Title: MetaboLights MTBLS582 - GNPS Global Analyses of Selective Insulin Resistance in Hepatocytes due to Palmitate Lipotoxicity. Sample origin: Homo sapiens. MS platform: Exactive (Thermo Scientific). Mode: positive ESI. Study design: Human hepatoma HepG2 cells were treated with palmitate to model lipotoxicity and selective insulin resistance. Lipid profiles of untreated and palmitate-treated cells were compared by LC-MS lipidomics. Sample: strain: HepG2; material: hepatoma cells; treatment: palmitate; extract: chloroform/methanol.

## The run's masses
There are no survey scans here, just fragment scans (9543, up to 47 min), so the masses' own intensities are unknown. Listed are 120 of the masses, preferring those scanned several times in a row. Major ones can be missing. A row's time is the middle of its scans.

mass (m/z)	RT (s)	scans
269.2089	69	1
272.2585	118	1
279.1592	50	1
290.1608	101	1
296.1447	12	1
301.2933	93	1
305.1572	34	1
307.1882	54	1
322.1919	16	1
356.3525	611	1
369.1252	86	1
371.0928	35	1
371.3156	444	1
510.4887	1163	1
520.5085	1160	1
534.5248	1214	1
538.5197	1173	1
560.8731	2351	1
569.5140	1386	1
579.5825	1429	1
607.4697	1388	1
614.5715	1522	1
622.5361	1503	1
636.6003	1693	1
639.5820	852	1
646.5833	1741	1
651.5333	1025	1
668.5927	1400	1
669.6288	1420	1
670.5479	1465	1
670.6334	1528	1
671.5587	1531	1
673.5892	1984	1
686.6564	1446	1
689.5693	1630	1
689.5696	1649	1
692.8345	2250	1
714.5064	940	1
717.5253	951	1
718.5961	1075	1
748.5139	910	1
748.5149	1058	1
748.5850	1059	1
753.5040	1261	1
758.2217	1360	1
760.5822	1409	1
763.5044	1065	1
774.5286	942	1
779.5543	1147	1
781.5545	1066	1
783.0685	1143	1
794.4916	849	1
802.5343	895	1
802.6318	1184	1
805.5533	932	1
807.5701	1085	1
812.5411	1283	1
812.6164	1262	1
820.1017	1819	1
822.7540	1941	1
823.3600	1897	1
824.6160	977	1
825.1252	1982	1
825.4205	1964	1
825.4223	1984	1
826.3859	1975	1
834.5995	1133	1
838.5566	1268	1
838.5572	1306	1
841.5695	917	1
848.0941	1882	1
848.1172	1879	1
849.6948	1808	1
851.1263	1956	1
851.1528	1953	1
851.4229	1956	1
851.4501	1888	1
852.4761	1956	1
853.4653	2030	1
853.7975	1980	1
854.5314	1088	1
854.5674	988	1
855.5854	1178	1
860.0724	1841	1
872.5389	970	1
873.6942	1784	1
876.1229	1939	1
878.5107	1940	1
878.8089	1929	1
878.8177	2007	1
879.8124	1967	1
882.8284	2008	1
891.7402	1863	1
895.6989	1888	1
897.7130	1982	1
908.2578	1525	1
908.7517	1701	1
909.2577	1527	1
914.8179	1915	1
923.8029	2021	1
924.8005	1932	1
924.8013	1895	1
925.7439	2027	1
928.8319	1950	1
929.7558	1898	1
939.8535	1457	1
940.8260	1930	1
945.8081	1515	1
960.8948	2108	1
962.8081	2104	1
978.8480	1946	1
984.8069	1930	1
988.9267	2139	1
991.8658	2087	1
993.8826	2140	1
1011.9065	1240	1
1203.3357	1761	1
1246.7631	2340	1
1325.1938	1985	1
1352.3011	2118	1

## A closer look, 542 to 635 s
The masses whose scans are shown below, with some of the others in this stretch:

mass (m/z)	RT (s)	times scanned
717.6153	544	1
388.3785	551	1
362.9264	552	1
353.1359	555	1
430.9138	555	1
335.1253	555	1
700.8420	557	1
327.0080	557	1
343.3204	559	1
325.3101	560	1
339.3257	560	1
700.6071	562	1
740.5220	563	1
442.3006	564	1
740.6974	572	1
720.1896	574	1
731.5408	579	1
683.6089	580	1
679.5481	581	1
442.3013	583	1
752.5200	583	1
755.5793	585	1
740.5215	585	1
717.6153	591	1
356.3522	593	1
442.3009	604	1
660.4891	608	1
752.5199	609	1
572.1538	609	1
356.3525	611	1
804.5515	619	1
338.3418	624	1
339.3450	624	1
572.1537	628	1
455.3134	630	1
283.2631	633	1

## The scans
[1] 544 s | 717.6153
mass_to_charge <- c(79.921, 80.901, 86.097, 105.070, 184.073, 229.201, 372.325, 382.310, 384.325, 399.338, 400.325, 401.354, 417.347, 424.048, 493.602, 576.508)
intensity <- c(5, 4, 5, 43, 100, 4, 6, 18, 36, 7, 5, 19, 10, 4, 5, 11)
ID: Small ions: 105.070 C8H9+, 86.097 C5H12N+.

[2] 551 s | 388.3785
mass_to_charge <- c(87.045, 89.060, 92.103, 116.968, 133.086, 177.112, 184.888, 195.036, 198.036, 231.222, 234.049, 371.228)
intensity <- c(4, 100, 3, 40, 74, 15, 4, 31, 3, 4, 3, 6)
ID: Small ions: 133.086 C6H13O3+, 89.060 C4H9O2+. Commonly read as 133.086 (polyethylene glycol unit), 89.060 (polyethylene glycol unit), though other structures fit.

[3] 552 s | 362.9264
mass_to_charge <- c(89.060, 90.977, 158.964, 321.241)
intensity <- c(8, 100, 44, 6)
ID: Reads as salt cluster ion.

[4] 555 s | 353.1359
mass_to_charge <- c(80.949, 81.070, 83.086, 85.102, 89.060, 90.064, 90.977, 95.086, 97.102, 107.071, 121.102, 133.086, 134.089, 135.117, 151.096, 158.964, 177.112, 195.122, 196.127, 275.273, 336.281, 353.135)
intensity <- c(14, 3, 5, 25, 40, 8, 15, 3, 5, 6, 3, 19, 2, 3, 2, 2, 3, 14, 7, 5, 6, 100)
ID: Small ions: 133.086 C6H13O3+, 121.102 C9H13+, 107.071 C4H11O3+, 97.102 C7H13+, 95.086 C7H11+, 89.060 C4H9O2+, 85.102 C6H13+, 83.086 C6H11+, 81.070 C6H9+. Commonly read as 133.086 (polyethylene glycol unit), 89.060 (polyethylene glycol unit), though other structures fit.

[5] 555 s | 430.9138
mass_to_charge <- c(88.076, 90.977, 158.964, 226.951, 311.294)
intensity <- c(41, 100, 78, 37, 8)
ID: Reads as salt cluster ion.

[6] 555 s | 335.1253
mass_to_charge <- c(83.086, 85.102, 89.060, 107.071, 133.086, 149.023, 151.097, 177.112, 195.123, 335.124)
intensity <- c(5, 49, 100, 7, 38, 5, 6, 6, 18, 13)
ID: [M+Na]+ of C19H20O4; a weak lead is c1cc(OCC2CO2)ccc1Cc1ccc(OCC2CO2)cc1 or something close to it. Likely class: Benzene and substituted derivatives. This ion alone may not settle the call.
Peak assignments: 83.086 = C6H11+; 85.102 = C6H13+; 107.071 = C4H11O3+; 149.023 = C8H5O3+; 335.124 = C19H20NaO4+ precursor

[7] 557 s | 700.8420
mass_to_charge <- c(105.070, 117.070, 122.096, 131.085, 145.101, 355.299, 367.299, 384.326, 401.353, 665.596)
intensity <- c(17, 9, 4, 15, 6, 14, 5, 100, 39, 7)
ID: Small ions: 117.070 C9H9+, 105.070 C8H9+.

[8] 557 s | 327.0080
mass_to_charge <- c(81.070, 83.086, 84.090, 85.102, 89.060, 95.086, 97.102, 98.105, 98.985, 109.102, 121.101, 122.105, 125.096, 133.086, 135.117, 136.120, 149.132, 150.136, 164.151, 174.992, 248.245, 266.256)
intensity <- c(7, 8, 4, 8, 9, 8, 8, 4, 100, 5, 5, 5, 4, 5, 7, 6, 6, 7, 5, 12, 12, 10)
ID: Ion C9H19Cl3O4P+, likely [M+H]+ of C9H18Cl3O4P; structure open. Likely class: Organic phosphoric acids and derivatives.
Peak assignments: 81.070 = C6H9+; 83.086 = C6H11+; 85.102 = C6H13+; 95.086 = C7H11+; 97.102 = C7H13+; 109.102 = C8H13+; 121.101 = C9H13+; 174.992 = C3H9ClO4P+
Candidates for C9H18Cl3O4P [M+H]+, with the chance of each: Tris(1-chloro-2-propyl)phosphate, CC(CCl)OP(=O)(OC(C)CCl)OC(C)CCl, p=0.16; Tris(2-chloropropyl) phosphate, CC(Cl)COP(=O)(OCC(C)Cl)OCC(C)Cl, p=0.07; something else, p=0.77

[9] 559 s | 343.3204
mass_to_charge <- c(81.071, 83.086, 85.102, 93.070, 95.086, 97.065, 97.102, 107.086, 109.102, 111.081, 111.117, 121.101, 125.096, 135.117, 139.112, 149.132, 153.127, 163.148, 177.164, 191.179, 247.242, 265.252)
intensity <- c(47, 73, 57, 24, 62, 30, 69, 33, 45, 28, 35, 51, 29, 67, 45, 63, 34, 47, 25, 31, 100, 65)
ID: Ion C21H43O3+, likely [M+H]+ of C21H42O3; structure open. Likely class: Fatty Acyls.
Peak assignments: 81.071 = C6H9+; 83.086 = C6H11+; 85.102 = C6H13+; 93.070 = C7H9+; 95.086 = C7H11+; 97.065 = C6H9O+; 97.102 = C7H13+; 107.086 = C8H11+; 109.102 = C8H13+; 111.081 = C7H11O+; 111.117 = C8H15+; 121.101 = C9H13+; 125.096 = C8H13O+; 135.117 = C10H15+; 139.112 = C9H15O+; 149.132 = C11H17+; 153.127 = C10H17O+; 163.148 = C12H19+; 177.164 = C13H21+

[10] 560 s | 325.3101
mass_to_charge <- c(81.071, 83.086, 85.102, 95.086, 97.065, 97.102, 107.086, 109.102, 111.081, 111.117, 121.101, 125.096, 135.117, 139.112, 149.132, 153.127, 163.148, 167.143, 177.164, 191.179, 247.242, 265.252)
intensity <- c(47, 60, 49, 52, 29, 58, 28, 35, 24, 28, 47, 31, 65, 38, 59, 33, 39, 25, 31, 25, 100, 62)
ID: Ion formula C21H41O2+; adduct and structure open. Likely class: Fatty Acyls.
Peak assignments: 81.071 = C6H9+; 83.086 = C6H11+; 85.102 = C6H13+; 95.086 = C7H11+; 97.065 = C6H9O+; 97.102 = C7H13+; 107.086 = C8H11+; 109.102 = C8H13+; 111.081 = C7H11O+; 111.117 = C8H15+; 121.101 = C9H13+; 125.096 = C8H13O+; 135.117 = C10H15+; 139.112 = C9H15O+; 149.132 = C11H17+; 153.127 = C10H17O+; 163.148 = C12H19+; 167.143 = C11H19O+; 177.164 = C13H21+

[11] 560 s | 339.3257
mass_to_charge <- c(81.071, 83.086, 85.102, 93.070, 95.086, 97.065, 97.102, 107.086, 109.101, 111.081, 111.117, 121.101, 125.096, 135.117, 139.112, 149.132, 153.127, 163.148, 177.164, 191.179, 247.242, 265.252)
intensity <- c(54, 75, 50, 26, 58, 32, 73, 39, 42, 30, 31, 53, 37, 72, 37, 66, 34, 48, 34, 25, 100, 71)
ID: Ion formula C22H43O2+; adduct and structure open. Likely class: Fatty Acyls.
Peak assignments: 81.071 = C6H9+; 83.086 = C6H11+; 85.102 = C6H13+; 93.070 = C7H9+; 95.086 = C7H11+; 97.065 = C6H9O+; 97.102 = C7H13+; 107.086 = C8H11+; 109.101 = C8H13+; 111.081 = C7H11O+; 111.117 = C8H15+; 121.101 = C9H13+; 125.096 = C8H13O+; 135.117 = C10H15+; 139.112 = C9H15O+; 149.132 = C11H17+; 153.127 = C10H17O+; 163.148 = C12H19+; 177.164 = C13H21+

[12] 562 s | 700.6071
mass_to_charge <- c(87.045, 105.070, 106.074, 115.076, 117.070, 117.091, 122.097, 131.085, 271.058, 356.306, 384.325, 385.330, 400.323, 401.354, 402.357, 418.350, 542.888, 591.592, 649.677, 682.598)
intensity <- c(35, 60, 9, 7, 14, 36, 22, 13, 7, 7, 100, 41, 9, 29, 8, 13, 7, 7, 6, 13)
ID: Losses from the precursor: H2O to 682.598. Small ions: 122.097 C8H12N+, 117.091 C6H13O2+, 117.070 C9H9+, 115.076 C6H11O2+, 105.070 C8H9+, 87.045 C4H7O2+.

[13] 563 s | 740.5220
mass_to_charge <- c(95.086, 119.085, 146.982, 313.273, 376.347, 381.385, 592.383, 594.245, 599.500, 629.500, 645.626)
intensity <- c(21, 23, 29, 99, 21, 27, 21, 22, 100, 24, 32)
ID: Ion formula C41H75NO8P+; adduct and structure open.

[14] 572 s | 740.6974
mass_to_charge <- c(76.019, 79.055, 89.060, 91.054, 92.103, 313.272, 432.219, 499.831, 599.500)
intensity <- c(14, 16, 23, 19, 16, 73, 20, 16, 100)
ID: Small ions: 91.054 C7H7+, 89.060 C4H9O2+, 79.055 C6H7+. Commonly read as 91.054 (benzyl or tropylium), 89.060 (polyethylene glycol unit), though other structures fit.

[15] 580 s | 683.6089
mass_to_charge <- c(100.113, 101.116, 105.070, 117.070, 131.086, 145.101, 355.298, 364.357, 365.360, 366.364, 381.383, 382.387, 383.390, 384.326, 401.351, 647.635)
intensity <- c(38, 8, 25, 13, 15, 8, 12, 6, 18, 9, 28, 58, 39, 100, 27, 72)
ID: Losses from the precursor: HCl to 647.635. Small ions: 131.086 C10H11+, 117.070 C9H9+, 105.070 C8H9+, 100.113 C6H14N+.

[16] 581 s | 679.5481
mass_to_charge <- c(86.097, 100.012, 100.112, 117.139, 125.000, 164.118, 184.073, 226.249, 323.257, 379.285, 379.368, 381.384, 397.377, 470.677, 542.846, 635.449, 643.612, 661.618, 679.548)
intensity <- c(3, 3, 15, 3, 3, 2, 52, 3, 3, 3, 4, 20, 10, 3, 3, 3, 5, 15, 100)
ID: Small ions: 117.139 C6H17N2+, 100.112 C6H14N+, 86.097 C5H12N+.

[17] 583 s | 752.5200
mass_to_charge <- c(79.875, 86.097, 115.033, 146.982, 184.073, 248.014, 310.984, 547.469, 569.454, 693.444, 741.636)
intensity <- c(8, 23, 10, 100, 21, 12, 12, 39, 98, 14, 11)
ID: Ion C40H76NNaO8P+, likely [M+Na]+ of C40H76NO8P; structure open.

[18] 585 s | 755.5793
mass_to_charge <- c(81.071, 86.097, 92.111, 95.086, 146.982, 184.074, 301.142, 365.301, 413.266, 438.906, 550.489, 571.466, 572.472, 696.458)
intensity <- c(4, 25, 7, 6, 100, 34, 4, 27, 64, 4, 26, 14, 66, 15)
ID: Small ions: 95.086 C7H11+, 86.097 C5H12N+.

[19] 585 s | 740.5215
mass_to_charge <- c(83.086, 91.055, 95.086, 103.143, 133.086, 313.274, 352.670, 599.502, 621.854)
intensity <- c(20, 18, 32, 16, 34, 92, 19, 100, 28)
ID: Fragments are those of a phosphatidylethanolamine. Mass fits PE 36:4, C41H74NO8P, as [M+H]+.
Peak assignments: 83.086 = C6H11+; 91.055 = C7H7+; 95.086 = C7H11+

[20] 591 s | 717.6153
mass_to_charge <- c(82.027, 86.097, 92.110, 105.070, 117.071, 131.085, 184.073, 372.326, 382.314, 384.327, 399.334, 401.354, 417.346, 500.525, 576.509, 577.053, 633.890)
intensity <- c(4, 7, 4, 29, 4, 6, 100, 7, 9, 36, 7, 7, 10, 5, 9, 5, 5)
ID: Small ions: 105.070 C8H9+, 86.097 C5H12N+.

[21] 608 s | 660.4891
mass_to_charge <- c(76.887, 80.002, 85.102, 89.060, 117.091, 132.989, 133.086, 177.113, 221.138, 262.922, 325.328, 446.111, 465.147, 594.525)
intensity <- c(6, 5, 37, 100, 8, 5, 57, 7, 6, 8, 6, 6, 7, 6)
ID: [M+NH4]+ of C32H66O12; a weak lead is CCCCCCCCCCOCCOCCOCCOCCOCCOCCOCCOCCOCCOCCOCCO or something close to it. Likely class: Organooxygen compounds.
Peak assignments: 85.102 = C6H13+; 89.060 = C4H9O2+; 117.091 = C6H13O2+; 133.086 = C6H13O3+; 177.113 = C8H17O4+; 221.138 = C10H21O5+
Candidates for C32H66O12 [M+NH4]+, with the chance of each: CCCCCCCCCCOCCOCCOCCOCCOCCOCCOCCOCCOCCOCCOCCO, p=0.35; something else, p=0.65

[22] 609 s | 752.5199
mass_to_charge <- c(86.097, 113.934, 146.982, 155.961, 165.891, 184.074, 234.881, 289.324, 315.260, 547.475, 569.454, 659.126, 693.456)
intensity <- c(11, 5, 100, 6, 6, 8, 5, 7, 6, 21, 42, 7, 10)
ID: Ion C40H76NNaO8P+, likely [M+Na]+ of C40H76NO8P; structure open.
Peak assignments: 86.097 = C5H12N+; 146.982 = C2H5NaO4P+; 547.475 = C35H63O4+

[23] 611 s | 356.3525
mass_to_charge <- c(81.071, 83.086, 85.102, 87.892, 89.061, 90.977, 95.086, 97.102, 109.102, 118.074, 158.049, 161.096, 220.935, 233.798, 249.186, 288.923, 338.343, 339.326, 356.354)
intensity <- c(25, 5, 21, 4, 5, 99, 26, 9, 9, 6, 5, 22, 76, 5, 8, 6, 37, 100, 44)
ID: Ion formula C22H46NO2+; adduct and structure open.

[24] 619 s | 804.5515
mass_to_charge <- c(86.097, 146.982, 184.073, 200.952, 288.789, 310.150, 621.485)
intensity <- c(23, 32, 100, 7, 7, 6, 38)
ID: Lipid PC 38:7 (C46H78NO8P, [M+H]+); chains and positions are not fixed.
Peak assignments: 86.097 = C5H12N+; 184.073 = C5H15NO4P+

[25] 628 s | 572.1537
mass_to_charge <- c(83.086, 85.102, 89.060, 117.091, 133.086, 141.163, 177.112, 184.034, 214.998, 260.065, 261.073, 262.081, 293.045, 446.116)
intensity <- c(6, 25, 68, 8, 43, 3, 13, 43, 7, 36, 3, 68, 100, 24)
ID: Small ions: 89.060 C4H9O2+, 85.102 C6H13+, 83.086 C6H11+. Commonly read as 89.060 (polyethylene glycol unit), though other structures fit.

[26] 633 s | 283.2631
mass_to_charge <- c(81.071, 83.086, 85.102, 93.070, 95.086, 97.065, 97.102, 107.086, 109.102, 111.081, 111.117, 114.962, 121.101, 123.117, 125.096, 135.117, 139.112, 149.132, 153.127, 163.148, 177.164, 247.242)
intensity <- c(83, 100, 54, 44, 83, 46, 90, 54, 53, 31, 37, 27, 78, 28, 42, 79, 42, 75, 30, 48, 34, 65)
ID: Ion C18H35O2+, likely [M+H]+ of C18H34O2; structure open. Likely class: Fatty Acyls.
Peak assignments: 81.071 = C6H9+; 83.086 = C6H11+; 85.102 = C6H13+; 93.070 = C7H9+; 95.086 = C7H11+; 97.065 = C6H9O+; 97.102 = C7H13+; 107.086 = C8H11+; 109.102 = C8H13+; 111.081 = C7H11O+; 111.117 = C8H15+; 121.101 = C9H13+; 123.117 = C9H15+; 125.096 = C8H13O+; 135.117 = C10H15+; 139.112 = C9H15O+; 149.132 = C11H17+; 153.127 = C10H17O+

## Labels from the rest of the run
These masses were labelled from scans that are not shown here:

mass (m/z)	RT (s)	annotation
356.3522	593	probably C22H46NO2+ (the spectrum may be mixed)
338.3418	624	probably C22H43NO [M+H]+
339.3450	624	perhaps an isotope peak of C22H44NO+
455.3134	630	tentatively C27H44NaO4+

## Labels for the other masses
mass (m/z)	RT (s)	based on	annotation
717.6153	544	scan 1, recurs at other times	no label (perhaps background, or a peak's tail)
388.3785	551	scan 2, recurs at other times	no label (perhaps background, or a peak's tail)
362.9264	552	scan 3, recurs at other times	probably a salt cluster ion (perhaps background, or a peak's tail)
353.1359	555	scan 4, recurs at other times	no label (perhaps background, or a peak's tail)
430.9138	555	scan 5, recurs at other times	probably a salt cluster ion (perhaps background, or a peak's tail)
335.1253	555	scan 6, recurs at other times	tentatively c1cc(OCC2CO2)ccc1Cc1ccc(OCC2CO2)cc1 or an isomer, C19H20O4 [M+Na]+, usually a lab contaminant (perhaps background, or a peak's tail)
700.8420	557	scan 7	no label
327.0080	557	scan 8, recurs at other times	probably C9H18Cl3O4P [M+H]+ (perhaps background, or a peak's tail)
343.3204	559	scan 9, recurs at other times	probably C21H42O3 [M+H]+ (perhaps background, or a peak's tail)
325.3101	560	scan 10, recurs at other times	C21H41O2+ (perhaps background, or a peak's tail)
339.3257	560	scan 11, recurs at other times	C22H43O2+ (perhaps background, or a peak's tail)
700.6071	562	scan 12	no label
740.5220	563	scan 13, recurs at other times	probably C41H75NO8P+ (perhaps background, or a peak's tail)
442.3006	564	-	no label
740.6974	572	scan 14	no label
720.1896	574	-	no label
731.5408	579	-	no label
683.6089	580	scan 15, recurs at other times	no label (perhaps background, or a peak's tail)
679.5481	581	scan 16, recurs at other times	no label (perhaps background, or a peak's tail)
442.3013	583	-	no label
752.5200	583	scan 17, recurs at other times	probably C40H76NO8P [M+Na]+ (perhaps background, or a peak's tail)
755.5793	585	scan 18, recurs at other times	no label (perhaps background, or a peak's tail)
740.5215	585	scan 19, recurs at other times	PE 36:4, C41H74NO8P [M+H]+ (perhaps background, or a peak's tail)
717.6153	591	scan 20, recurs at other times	no label (perhaps background, or a peak's tail)
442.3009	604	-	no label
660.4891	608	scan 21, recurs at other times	tentatively CCCCCCCCCCOCCOCCOCCOCCOCCOCCOCCOCCOCCOCCOCCO or an isomer, C32H66O12 [M+NH4]+, usually a lab contaminant (perhaps background, or a peak's tail)
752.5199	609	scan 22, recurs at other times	probably C40H76NO8P [M+Na]+ (perhaps background, or a peak's tail)
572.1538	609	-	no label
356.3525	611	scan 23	probably C22H46NO2+
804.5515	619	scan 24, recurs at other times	PC 38:7, C46H78NO8P [M+H]+ (perhaps background, or a peak's tail)
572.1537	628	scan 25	no label
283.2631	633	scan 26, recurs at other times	probably C18H34O2 [M+H]+ (perhaps background, or a peak's tail)